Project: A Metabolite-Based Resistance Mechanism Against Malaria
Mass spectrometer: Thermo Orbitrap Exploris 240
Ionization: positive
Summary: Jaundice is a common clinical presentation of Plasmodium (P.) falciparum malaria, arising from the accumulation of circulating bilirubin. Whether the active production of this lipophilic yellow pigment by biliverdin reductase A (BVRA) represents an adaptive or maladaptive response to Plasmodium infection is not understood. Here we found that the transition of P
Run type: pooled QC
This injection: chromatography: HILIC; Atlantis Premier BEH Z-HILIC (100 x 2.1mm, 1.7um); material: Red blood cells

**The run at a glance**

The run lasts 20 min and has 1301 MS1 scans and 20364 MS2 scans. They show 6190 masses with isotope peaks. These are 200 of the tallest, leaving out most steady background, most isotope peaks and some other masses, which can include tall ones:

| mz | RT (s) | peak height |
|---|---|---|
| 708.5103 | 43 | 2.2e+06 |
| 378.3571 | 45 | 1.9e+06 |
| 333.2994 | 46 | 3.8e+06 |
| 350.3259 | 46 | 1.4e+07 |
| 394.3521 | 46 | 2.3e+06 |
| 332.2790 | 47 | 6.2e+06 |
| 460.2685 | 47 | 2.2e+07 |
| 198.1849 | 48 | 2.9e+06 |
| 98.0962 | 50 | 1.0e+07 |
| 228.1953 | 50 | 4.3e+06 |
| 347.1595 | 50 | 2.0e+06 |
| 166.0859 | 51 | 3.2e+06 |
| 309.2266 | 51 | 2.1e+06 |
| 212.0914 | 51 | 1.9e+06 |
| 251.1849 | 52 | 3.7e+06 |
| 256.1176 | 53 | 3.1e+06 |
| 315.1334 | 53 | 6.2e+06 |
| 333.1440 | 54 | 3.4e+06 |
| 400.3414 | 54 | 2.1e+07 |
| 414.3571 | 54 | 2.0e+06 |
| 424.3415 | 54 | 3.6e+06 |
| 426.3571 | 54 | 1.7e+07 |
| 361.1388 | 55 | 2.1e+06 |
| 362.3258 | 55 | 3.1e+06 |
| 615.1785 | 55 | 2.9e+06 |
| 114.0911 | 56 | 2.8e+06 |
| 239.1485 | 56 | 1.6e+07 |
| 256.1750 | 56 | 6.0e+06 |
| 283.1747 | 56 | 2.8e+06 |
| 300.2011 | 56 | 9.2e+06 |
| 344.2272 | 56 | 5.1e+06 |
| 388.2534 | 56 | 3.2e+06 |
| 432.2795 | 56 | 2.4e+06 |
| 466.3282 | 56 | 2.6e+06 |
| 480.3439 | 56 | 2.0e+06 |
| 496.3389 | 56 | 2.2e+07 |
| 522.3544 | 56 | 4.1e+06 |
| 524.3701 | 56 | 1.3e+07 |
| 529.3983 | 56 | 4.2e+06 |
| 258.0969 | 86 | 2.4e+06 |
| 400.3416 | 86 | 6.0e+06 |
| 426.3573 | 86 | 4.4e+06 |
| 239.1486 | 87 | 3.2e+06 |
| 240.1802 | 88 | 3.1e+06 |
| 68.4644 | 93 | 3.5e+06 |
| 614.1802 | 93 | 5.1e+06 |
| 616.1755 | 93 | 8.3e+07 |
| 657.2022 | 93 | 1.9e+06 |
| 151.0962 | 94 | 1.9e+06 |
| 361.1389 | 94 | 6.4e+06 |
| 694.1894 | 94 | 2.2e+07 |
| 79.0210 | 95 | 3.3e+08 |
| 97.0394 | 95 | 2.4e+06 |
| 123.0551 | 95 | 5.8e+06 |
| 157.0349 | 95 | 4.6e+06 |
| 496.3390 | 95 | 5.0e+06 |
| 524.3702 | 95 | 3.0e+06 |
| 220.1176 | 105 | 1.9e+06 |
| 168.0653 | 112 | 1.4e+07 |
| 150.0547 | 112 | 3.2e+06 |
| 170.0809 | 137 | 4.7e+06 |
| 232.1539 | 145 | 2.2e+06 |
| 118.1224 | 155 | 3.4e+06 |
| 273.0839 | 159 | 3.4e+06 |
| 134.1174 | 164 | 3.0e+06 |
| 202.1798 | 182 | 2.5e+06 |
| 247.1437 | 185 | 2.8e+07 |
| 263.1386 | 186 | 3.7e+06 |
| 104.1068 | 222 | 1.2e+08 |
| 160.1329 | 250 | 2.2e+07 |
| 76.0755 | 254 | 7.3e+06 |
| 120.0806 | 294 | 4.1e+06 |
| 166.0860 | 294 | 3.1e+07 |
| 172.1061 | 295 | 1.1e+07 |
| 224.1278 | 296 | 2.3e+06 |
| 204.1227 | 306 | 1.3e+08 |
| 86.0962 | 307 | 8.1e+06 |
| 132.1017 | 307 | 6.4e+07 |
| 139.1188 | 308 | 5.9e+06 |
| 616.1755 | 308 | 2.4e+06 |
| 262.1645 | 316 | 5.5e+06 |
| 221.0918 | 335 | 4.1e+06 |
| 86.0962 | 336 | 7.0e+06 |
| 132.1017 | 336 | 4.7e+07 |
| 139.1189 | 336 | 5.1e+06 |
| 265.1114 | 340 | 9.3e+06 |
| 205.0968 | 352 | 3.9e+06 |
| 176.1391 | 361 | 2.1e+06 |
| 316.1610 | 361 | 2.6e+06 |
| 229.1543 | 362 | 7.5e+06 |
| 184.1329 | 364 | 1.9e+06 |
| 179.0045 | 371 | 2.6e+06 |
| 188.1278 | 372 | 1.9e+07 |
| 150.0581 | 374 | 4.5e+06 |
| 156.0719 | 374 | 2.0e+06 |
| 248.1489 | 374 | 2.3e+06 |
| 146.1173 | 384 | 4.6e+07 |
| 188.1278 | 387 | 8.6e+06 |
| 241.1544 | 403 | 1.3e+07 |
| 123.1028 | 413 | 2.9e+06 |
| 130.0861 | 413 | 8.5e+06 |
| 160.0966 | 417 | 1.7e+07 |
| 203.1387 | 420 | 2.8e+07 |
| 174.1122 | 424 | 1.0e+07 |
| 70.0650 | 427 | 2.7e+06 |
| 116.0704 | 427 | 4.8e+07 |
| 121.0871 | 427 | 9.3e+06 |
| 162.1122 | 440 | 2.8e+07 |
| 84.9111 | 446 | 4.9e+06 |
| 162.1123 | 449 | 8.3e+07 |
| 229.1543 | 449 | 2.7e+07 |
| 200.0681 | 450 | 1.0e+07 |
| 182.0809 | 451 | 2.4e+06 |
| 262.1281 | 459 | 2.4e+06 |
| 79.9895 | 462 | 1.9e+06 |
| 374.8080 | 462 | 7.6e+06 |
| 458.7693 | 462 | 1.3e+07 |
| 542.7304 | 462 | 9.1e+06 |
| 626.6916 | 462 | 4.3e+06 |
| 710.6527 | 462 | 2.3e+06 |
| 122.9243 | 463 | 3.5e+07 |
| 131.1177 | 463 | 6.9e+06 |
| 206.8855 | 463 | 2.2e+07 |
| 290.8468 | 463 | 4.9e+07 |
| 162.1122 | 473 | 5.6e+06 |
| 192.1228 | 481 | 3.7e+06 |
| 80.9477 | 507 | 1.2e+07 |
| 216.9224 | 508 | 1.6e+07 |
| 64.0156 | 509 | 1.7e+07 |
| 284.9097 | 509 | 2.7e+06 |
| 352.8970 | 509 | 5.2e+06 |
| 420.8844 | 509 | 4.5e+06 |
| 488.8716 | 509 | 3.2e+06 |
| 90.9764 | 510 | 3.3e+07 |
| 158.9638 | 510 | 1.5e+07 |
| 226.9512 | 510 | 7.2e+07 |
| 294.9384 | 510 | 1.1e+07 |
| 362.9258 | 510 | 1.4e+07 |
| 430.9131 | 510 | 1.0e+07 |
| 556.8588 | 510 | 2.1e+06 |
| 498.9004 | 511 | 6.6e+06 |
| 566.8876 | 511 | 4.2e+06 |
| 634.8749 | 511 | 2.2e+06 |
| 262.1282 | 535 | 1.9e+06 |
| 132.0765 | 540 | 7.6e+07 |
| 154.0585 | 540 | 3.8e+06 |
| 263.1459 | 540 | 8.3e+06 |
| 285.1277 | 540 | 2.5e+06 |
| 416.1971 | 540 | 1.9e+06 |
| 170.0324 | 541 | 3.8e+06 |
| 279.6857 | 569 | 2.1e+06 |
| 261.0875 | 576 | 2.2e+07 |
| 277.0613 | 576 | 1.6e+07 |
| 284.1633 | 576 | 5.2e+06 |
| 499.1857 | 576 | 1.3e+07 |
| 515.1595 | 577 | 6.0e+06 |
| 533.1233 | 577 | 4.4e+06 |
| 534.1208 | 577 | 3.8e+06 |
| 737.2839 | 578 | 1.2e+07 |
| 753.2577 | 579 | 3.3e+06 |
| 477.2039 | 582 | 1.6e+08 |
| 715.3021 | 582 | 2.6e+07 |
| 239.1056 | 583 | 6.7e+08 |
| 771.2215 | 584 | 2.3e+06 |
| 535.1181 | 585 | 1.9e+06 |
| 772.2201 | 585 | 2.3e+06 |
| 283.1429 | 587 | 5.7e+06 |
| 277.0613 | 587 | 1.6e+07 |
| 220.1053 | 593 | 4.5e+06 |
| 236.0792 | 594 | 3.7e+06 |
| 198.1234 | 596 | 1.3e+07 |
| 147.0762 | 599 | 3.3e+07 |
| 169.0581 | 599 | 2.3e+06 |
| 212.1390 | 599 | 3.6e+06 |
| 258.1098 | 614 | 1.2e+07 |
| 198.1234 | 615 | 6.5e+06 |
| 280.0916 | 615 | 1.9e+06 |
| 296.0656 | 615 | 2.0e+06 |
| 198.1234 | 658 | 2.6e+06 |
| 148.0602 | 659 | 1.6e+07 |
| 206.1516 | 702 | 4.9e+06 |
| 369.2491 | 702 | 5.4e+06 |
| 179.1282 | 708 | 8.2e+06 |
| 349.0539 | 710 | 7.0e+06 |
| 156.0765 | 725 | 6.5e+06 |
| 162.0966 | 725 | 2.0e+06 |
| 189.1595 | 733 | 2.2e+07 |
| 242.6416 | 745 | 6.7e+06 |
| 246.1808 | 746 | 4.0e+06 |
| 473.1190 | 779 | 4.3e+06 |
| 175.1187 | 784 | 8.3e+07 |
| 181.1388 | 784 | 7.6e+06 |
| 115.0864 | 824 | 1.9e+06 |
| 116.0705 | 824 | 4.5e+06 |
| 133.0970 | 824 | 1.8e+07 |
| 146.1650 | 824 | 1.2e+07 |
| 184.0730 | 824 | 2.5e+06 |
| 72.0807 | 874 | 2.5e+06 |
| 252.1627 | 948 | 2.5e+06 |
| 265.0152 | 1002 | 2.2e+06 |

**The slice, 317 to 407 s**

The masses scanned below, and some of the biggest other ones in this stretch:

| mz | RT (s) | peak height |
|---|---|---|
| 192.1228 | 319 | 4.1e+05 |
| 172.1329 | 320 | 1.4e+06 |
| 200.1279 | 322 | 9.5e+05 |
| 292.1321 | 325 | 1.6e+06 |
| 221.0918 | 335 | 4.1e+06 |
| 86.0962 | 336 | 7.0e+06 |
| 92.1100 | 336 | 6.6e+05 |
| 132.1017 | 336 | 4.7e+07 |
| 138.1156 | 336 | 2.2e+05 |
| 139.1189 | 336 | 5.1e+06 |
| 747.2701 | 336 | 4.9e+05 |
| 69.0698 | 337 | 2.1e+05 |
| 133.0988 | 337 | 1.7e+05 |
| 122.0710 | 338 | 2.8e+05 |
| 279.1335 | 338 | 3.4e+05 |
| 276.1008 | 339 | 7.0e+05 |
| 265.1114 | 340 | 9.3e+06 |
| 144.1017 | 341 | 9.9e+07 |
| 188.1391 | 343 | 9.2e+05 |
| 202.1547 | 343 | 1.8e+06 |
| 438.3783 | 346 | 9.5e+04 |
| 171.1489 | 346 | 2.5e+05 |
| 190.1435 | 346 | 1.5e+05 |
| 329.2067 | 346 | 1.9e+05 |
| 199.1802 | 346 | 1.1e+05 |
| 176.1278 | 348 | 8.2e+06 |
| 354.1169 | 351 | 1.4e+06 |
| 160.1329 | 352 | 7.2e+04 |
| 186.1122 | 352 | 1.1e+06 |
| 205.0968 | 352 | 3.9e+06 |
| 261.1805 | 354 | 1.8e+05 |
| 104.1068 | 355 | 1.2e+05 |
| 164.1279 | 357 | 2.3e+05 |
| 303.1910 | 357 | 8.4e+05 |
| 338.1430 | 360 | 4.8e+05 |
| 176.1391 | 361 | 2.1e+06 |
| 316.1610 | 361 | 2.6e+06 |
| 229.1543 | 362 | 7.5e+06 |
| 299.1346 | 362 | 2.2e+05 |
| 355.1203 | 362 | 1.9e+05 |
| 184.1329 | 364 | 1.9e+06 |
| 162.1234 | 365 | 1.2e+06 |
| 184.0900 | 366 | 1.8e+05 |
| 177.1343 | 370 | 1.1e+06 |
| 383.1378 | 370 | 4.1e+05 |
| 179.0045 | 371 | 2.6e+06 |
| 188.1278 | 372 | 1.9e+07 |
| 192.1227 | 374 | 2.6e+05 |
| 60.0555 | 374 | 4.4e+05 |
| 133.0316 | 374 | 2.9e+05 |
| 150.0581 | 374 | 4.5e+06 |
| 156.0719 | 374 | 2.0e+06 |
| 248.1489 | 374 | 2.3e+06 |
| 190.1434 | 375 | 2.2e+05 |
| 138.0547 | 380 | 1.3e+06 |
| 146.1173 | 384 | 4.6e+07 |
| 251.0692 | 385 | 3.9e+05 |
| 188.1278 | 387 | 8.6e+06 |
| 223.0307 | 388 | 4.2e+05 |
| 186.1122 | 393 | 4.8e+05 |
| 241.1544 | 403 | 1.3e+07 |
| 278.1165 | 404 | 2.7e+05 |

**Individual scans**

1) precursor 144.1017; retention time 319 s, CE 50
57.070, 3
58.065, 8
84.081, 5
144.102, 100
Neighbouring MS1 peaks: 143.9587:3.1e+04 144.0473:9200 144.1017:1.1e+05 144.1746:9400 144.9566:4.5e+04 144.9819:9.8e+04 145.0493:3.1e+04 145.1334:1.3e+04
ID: Composition C7H14NO2+; not identified further. Estimated probability 0.99.
Annotated peaks:
  144.102 C7H14NO2+ precursor
  84.081 C5H10N+ (C2H4O2 lost)
  58.065 C3H8N+ (C4H6O2 lost)
  57.070 C4H9+ (C3H5NO2 lost)

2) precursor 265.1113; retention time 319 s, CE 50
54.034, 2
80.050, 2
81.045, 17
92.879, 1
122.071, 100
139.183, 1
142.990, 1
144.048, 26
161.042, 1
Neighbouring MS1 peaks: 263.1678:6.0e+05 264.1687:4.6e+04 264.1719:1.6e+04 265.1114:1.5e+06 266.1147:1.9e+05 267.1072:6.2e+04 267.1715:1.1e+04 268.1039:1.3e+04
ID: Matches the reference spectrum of Thiamine. Formula C12H17N4OS, ion [M]+, structure c1nc(C)[nH]c(=N)c1C[n+]1csc(CCO)c1C. Compound class: Diazines.
Annotated peaks:
  144.048 C6H10NOS+ (C6H7N3 lost)
  122.071 C6H8N3+ (C6H9NOS lost)
  81.045 C4H5N2+ (C8H12N2OS lost)
  80.050 C5H6N+ (C7H11N3OS lost)
  54.034 C3H4N+

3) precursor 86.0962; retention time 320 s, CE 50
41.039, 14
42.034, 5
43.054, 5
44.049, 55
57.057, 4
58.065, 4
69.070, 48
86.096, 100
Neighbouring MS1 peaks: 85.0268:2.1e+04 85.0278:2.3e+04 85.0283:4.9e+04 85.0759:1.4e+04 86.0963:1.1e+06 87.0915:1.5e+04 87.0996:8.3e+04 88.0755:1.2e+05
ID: Composition C5H12N+; not identified further. May be an in-source fragment. Estimated probability 1.00.
Annotated peaks:
  86.096 C5H12N+ precursor
  69.070 C5H9+ (NH3 lost)
  58.065 C3H8N+ (C2H4 lost)
  44.049 C2H6N+ (C3H6 lost)
  43.054 C3H7+ (C2H5N lost)
  42.034 C2H4N+ (C3H8 lost)
  41.039 C3H5+ (C2H7N lost)

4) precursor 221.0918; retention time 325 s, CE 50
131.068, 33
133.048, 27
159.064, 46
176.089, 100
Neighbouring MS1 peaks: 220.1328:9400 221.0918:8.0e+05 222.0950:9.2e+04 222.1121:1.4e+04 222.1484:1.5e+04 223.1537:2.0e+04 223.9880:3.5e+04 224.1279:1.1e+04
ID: Composition C11H13N2O3+; not identified further. This scan alone may not settle the call. Some main peaks are unassigned, so the spectrum may be mixed.

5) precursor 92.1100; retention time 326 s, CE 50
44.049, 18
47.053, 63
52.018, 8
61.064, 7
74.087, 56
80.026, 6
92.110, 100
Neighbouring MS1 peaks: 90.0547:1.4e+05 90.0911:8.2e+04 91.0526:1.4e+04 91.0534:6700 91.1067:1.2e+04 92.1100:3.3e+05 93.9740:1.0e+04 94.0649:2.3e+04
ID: Mass differences fit C2H7N to 47.053. Formula: undetermined. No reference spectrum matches.

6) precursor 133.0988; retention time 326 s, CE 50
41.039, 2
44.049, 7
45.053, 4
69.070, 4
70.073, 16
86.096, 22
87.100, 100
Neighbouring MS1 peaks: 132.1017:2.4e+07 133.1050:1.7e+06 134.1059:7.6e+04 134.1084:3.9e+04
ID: Formula: undetermined. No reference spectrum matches. The spectrum may be mixed.

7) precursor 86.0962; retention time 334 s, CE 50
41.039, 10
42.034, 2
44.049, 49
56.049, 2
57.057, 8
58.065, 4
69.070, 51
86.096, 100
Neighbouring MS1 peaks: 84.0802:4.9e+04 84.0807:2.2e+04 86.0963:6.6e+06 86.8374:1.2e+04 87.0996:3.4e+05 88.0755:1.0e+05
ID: Composition C5H12N+; not identified further. May be an in-source fragment. Estimated probability 1.00.
Annotated peaks:
  86.096 C5H12N+ precursor
  69.070 C5H9+ (NH3 lost)
  58.065 C3H8N+ (C2H4 lost)
  44.049 C2H6N+ (C3H6 lost)
  41.039 C3H5+ (C2H7N lost)

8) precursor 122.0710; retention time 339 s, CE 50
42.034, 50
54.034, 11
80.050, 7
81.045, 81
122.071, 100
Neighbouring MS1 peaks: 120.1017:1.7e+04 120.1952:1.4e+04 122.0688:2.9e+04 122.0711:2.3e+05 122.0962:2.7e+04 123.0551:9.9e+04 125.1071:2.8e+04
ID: This mass peaks at the same time as that of scan 2, which has this ion among its fragments, so it may be a piece broken off in the ion source. Going by this scan only: Composition C6H8N3+; not identified further. Estimated probability 1.00.
Annotated peaks:
  122.071 C6H8N3+ precursor
  81.045 C4H5N2+ (C2H3N lost)
  80.050 C5H6N+ (CH2N2 lost)
  54.034 C3H4N+ (C3H4N2 lost)
  42.034 C2H4N+ (C4H4N2 lost)

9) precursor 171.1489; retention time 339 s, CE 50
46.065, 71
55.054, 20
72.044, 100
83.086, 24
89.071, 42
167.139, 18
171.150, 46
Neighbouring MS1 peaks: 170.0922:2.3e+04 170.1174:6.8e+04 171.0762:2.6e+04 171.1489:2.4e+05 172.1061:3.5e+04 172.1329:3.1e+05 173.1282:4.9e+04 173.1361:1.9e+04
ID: [M+H]+ of C9H18N2O: 3-Cyclohexyl-1,1-dimethylurea, CN(C)C(=O)NC1CCCCC1. Estimated probability 0.92. Likely class: Organic carbonic acids and derivatives.
Annotated peaks:
  171.150 C9H19N2O+ precursor
  89.071 C3H9N2O+ (C6H10 lost)
  83.086 C6H11+ (C3H8N2O lost)
  72.044 C3H6NO+ (C6H13N lost)
  55.054 C4H7+ (C5H12N2O lost)
  46.065 C2H8N+ (C7H11NO lost)
Candidates for C9H18N2O [M+H]+, with the chance of each:
  3-Cyclohexyl-1,1-dimethylurea, CN(C)C(=O)NC1CCCCC1: 0.92
  something else: 0.08

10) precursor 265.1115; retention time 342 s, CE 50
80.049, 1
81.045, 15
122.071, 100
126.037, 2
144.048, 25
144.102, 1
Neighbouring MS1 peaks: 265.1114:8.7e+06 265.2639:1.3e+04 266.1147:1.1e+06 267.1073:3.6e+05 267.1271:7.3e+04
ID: [M]+, C12H17N4OS, n1cc(C[n+]2csc(CCO)c2C)c(=N)[nH]c1C, Thiamine [level 2] Isomers are not excluded. (Diazines).
Annotated peaks:
  144.048 C6H10NOS+ (C6H7N3 lost)
  126.037 C6H8NS+ (C6H9N3O lost)
  122.071 C6H8N3+ (C6H9NOS lost)
  81.045 C4H5N2+ (C8H12N2OS lost)
  80.049 C5H6N+ (C7H11N3OS lost)

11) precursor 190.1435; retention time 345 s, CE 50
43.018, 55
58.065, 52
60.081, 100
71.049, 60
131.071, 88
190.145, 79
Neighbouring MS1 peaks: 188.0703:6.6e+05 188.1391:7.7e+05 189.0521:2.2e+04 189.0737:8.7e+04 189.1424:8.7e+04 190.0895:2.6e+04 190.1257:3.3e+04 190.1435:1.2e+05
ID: Ion C9H20NO3+, likely [M+H]+ of C9H19NO3; structure open. Estimated probability 0.91.
Annotated peaks:
  190.145 C9H20NO3+ precursor
  131.071 C6H11O3+ (C3H9N lost)
  71.049 C4H7O+ (C5H13NO2 lost)
  60.081 C3H10N+ (C6H10O3 lost)
  58.065 C3H8N+ (C6H12O3 lost)
  43.018 C2H3O+ (C7H17NO2 lost)
Candidates for C9H20NO3 [M]+, with the chance of each:
  (2,4-dimethoxy-4-oxobutyl)-trimethylazanium, COC(=O)CC(C[N+](C)(C)C)OC: 0.10
  something else: 0.90

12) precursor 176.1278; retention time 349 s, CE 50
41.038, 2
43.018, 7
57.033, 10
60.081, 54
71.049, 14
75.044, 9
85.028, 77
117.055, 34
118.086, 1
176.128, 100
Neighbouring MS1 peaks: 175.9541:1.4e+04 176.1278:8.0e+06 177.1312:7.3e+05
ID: Composition C8H18NO3+; not identified further. Estimated probability 1.00.
Annotated peaks:
  176.128 C8H18NO3+ precursor
  117.055 C5H9O3+ (C3H9N lost)
  85.028 C4H5O2+
  75.044 C3H7O2+ (C5H11NO lost)
  71.049 C4H7O+ (C4H11NO2 lost)
  60.081 C3H10N+ (C5H8O3 lost)
  57.033 C3H5O+ (C5H13NO2 lost)
  43.018 C2H3O+ (C6H15NO2 lost)

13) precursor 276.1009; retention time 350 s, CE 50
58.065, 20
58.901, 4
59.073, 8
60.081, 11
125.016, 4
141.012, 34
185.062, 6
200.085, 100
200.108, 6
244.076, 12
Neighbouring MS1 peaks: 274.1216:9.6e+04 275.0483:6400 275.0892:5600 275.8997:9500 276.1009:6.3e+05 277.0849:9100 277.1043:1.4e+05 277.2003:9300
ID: Level 4: C10H17N3O4S | [M+H]+.
Annotated peaks:
  200.085 C8H14N3OS+ (C2H4O3 lost)
  141.012 C5H5N2OS+ (C5H13NO3 lost)
  60.081 C3H10N+
  58.065 C3H8N+

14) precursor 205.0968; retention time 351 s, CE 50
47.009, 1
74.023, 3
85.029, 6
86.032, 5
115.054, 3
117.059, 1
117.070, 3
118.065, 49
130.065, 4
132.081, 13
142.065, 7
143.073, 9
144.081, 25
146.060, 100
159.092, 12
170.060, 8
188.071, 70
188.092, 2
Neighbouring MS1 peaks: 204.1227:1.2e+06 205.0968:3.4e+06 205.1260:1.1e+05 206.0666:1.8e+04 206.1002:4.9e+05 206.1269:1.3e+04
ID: Tryptophan, C11H12N2O2, [M+H]+, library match (level 2). SMILES c1cccc2c(CC(N)C(=O)O)c[nH]c12. Compound class: Organoheterocyclic compounds / Indoles and derivatives.
Annotated peaks:
  188.071 C11H10NO2+ (NH3 lost)
  170.060 C11H8NO+ (H2O + NH3 lost)
  159.092 C10H11N2+ tryptophan immonium
  146.060 C9H8NO+ (C2H5NO lost)
  144.081 C10H10N+ (CH3NO2 lost)
  142.065 C10H8N+ (CH5NO2 lost)
  132.081 C9H10N+ (C2H3NO2 lost)
  130.065 C9H8N+ indolylmethyl (quinolinium)
  118.065 C8H8N+ (C3H5NO2 lost)
  117.070 C9H9+ (C2H4N2O2 lost)
  115.054 C9H7+ (C2H6N2O2 lost)
  74.023 C2H4NO2+ (C9H9N lost)

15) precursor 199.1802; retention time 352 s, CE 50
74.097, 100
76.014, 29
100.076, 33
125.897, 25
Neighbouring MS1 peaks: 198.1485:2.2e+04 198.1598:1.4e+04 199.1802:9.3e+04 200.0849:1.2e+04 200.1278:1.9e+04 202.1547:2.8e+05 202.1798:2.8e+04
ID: Ion C11H23N2O+, likely [M+H]+ of C11H22N2O; structure open. Estimated probability 0.91. Likely class: Organic carbonic acids and derivatives.
Annotated peaks:
  100.076 C5H10NO+ (C6H13N lost)
  74.097 C4H12N+ (C7H11NO lost)
Candidates for C11H22N2O [M+H]+, with the chance of each:
  3-cyclohexyl-1,1-diethylurea, CCN(CC)C(=O)NC1CCCCC1: 0.37
  something else: 0.63

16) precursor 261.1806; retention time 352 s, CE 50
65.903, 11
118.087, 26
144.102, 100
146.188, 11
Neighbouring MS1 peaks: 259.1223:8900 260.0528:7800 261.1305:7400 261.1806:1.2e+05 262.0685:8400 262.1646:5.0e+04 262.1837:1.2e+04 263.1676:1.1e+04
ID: Composition C12H25N2O4+; not identified further. Estimated probability 0.95. Likely class: Carboxylic acids and derivatives.
Annotated peaks:
  144.102 C7H14NO2+ (C5H11NO2 lost)
  118.087 C5H12NO2+ (C7H13NO2 lost)

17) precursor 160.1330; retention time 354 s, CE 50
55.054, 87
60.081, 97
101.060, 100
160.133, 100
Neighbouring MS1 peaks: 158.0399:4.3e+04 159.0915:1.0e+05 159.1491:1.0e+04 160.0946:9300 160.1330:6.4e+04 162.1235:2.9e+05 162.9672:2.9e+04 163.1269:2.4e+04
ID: Composition C8H18NO2+; not identified further. Estimated probability 1.00.
Annotated peaks:
  160.133 C8H18NO2+ precursor
  101.060 C5H9O2+ (C3H9N lost)
  60.081 C3H10N+ (C5H8O2 lost)
  55.054 C4H7+ (C4H11NO2 lost)

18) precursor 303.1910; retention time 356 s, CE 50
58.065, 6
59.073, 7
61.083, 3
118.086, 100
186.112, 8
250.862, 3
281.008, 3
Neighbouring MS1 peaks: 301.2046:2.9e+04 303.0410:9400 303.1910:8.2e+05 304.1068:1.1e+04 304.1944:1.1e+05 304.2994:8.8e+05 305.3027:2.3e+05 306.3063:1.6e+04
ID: Composition C14H27N2O5+; not identified further. Estimated probability 0.99.
Annotated peaks:
  186.112 C9H16NO3+ (C5H11NO2 lost)
  118.086 C5H12NO2+ (C9H15NO3 lost)
  58.065 C3H8N+

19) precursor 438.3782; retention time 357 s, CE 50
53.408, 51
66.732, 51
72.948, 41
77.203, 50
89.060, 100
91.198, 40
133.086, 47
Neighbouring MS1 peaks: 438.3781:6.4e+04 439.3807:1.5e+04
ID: Ion formula probably C23H52NO6+. Some main peaks are unassigned, so the spectrum may be mixed.

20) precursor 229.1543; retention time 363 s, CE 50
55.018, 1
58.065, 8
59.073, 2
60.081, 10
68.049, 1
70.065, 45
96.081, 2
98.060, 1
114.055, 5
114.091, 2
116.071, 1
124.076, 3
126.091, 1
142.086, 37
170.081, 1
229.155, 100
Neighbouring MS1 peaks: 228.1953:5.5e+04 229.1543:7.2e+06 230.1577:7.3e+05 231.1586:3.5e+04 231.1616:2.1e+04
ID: Composition C11H21N2O3+; not identified further. Estimated probability 0.99. Likely class: Carboxylic acids and derivatives.
Annotated peaks:
  229.155 C11H21N2O3+ precursor
  142.086 C7H12NO2+ (C4H9NO lost)
  124.076 C7H10NO+ (C4H11NO2 lost)
  114.091 C6H12NO+ (C5H9NO2 lost)
  114.055 C5H8NO2+ (C6H13NO lost)
  96.081 C6H10N+ (C5H11NO3 lost)
  70.065 C4H8N+ (C7H13NO3 lost)
  60.081 C3H10N+ (C8H11NO3 lost)
  58.065 C3H8N+ (C8H13NO3 lost)

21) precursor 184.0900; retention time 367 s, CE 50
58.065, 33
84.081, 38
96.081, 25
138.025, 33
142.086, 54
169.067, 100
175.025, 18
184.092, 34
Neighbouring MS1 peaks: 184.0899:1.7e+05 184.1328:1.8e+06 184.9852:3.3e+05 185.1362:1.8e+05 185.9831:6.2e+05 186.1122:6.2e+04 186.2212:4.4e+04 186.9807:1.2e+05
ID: Composition C8H14N3S+; not identified further. Estimated probability 0.92.
Annotated peaks:
  184.092 C8H14N3S+ precursor
  169.067 C7H11N3S+•
  138.025 C6H6N2S+•
  96.081 C6H10N+ (C2H4N2S lost)
  84.081 C5H10N+ (C3H4N2S lost)
  58.065 C3H8N+ (C5H6N2S lost)

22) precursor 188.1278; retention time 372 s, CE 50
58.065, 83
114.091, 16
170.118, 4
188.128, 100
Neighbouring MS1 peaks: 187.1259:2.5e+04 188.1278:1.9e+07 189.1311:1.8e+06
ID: Composition C9H18NO3+; not identified further. Estimated probability 0.99.
Annotated peaks:
  188.128 C9H18NO3+ precursor
  170.118 C9H16NO2+ (H2O lost)
  114.091 C6H12NO+ (C3H6O2 lost)
  58.065 C3H8N+ (C6H10O3 lost)

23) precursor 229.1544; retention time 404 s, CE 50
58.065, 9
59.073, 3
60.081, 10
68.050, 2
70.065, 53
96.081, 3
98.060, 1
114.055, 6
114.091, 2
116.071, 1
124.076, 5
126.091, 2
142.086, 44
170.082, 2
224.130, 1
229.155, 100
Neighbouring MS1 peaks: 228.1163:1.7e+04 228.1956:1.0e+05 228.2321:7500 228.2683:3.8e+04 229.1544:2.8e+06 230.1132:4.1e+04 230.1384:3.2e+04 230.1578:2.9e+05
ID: Tentatively Tmap, CC(C(=O)N1CCCC1C(=O)[O-])[N+](C)(C)C (C11H21N2O3, [M]+). Estimated probability 0.70. Likely class: Carboxylic acids and derivatives.
Annotated peaks:
  229.155 C11H21N2O3+ precursor
  170.082 C8H12NO3+ (C3H9N lost)
  142.086 C7H12NO2+ (C4H9NO lost)
  124.076 C7H10NO+ (C4H11NO2 lost)
  114.091 C6H12NO+ (C5H9NO2 lost)
  114.055 C5H8NO2+ (C6H13NO lost)
  96.081 C6H10N+ (C5H11NO3 lost)
  70.065 C4H8N+ (C7H13NO3 lost)
  60.081 C3H10N+ (C8H11NO3 lost)
  58.065 C3H8N+ (C8H13NO3 lost)
Candidates for C11H20N2O3 [M]+, with the chance of each:
  Tmap, CC(C(=O)N1CCCC1C(=O)[O-])[N+](C)(C)C: 0.70
  something else: 0.30

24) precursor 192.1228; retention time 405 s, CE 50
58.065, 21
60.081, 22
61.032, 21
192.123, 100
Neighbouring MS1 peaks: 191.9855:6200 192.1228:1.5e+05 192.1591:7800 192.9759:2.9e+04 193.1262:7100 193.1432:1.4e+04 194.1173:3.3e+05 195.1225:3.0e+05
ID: Ion C8H18NO4+, likely [M+H]+ of C8H17NO4; structure open. Estimated probability 0.72.
Annotated peaks:
  192.123 C8H18NO4+ precursor
  60.081 C3H10N+ (C5H8O4 lost)
  58.065 C3H8N+ (C5H10O4 lost)
Candidates for C8H18NO4 [M]+, with the chance of each:
  2-[(2S)-2-hydroxypropanoyl]peroxyethyl-trimethylazanium, CC(O)C(=O)OOCC[N+](C)(C)C: 0.07
  2-ethoxycarbonylperoxyethyl(trimethyl)azanium, CCOC(=O)OOCC[N+](C)(C)C: 0.04
  something else: 0.89

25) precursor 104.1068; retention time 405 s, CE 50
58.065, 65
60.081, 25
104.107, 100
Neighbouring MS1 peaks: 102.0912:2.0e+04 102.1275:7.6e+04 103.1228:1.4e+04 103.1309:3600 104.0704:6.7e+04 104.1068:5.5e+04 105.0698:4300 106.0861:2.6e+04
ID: Composition C5H14NO+; not identified further. Estimated probability 1.00.
Annotated peaks:
  104.107 C5H14NO+ precursor
  60.081 C3H10N+ (C2H4O lost)
  58.065 C3H8N+ (C2H6O lost)

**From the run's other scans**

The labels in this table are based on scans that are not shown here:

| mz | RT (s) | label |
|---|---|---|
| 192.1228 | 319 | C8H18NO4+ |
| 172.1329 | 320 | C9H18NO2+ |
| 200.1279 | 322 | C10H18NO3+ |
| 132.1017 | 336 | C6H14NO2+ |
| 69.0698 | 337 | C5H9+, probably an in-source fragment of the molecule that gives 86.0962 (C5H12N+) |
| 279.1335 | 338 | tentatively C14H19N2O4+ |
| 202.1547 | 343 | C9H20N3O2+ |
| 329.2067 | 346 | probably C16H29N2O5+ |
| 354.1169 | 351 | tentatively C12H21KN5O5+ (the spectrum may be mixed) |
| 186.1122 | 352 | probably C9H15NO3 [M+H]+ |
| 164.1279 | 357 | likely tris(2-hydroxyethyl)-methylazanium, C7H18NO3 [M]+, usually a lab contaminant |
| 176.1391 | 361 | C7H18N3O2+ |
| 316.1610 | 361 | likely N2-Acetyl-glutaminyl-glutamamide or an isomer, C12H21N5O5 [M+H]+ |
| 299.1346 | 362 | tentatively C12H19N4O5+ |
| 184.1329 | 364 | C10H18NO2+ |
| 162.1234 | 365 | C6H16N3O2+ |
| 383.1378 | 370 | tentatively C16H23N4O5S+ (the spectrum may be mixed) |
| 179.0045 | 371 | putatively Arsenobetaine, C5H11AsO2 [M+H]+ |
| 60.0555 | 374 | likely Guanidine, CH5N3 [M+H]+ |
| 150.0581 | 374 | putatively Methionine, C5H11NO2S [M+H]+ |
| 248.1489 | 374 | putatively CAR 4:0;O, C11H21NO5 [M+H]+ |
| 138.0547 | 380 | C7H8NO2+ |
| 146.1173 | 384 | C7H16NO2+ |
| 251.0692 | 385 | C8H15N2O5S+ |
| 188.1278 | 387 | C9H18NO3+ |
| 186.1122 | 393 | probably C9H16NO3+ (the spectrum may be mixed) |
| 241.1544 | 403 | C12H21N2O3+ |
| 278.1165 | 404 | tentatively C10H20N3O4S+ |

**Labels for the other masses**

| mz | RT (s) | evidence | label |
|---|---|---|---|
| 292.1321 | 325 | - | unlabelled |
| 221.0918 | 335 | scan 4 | probably C11H13N2O3+ (the spectrum may be mixed) |
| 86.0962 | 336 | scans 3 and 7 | C5H12N+ |
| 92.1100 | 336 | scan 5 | unlabelled |
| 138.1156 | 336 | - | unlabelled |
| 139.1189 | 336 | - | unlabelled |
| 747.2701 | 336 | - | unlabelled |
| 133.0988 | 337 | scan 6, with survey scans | probably an isotope peak of 132.1017 |
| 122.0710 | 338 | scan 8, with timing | C6H8N3+, probably an in-source fragment of the molecule that gives 265.1114 (putatively Thiamine) |
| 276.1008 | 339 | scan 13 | probably C10H17N3O4S [M+H]+ |
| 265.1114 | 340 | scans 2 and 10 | putatively Thiamine, C12H17N4OS [M]+ |
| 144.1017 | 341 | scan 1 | C7H14NO2+ |
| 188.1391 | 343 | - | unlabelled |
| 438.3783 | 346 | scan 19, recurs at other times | tentatively C23H52NO6+ (the spectrum may be mixed) (perhaps background, or a peak's tail) |
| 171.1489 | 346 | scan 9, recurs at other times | 3-Cyclohexyl-1,1-dimethylurea, C9H18N2O [M+H]+ (perhaps background, or a peak's tail) |
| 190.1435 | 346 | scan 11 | probably C9H19NO3 [M+H]+ |
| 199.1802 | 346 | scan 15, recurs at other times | probably C11H22N2O [M+H]+ (perhaps background, or a peak's tail) |
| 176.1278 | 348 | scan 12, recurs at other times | C8H18NO3+ (perhaps background, or a peak's tail) |
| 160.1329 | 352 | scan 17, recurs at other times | C8H18NO2+ (perhaps background, or a peak's tail) |
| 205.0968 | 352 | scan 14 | putatively Tryptophan, C11H12N2O2 [M+H]+ |
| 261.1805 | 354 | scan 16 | C12H25N2O4+ |
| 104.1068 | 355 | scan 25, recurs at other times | C5H14NO+ (perhaps background, or a peak's tail) |
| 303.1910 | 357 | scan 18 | C14H27N2O5+ |
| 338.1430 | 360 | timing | probably [M+Na]+ of the molecule that gives 316.1610 (likely N2-Acetyl-glutaminyl-glutamamide or an isomer) |
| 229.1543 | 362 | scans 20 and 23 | tentatively Tmap, C11H21N2O3 [M]+ |
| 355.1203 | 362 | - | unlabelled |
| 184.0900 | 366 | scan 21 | C8H14N3S+ |
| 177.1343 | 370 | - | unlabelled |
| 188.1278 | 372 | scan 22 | C9H18NO3+ |
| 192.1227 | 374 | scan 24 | probably C8H17NO4 [M+H]+ |
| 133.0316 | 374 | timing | probably [M+H-NH3]+ of the molecule that gives 150.0581 (putatively Methionine) |
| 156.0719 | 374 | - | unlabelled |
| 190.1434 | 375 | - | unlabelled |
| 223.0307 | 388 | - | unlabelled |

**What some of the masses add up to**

- At 340 s, 2 masses probably come from one molecule, putatively Thiamine (C12H17N4OS): 265.1114 [M]+ and 122.0710 fragment.
- At 361 s, 2 masses probably come from one molecule, likely N2-Acetyl-glutaminyl-glutamamide or an isomer (C12H21N5O5): 316.1610 [M+H]+ and 338.1430 [M+Na]+.
- At 374 s, 2 masses probably come from one molecule, putatively Methionine (C5H11NO2S): 150.0581 [M+H]+ and 133.0316 [M+H-NH3]+.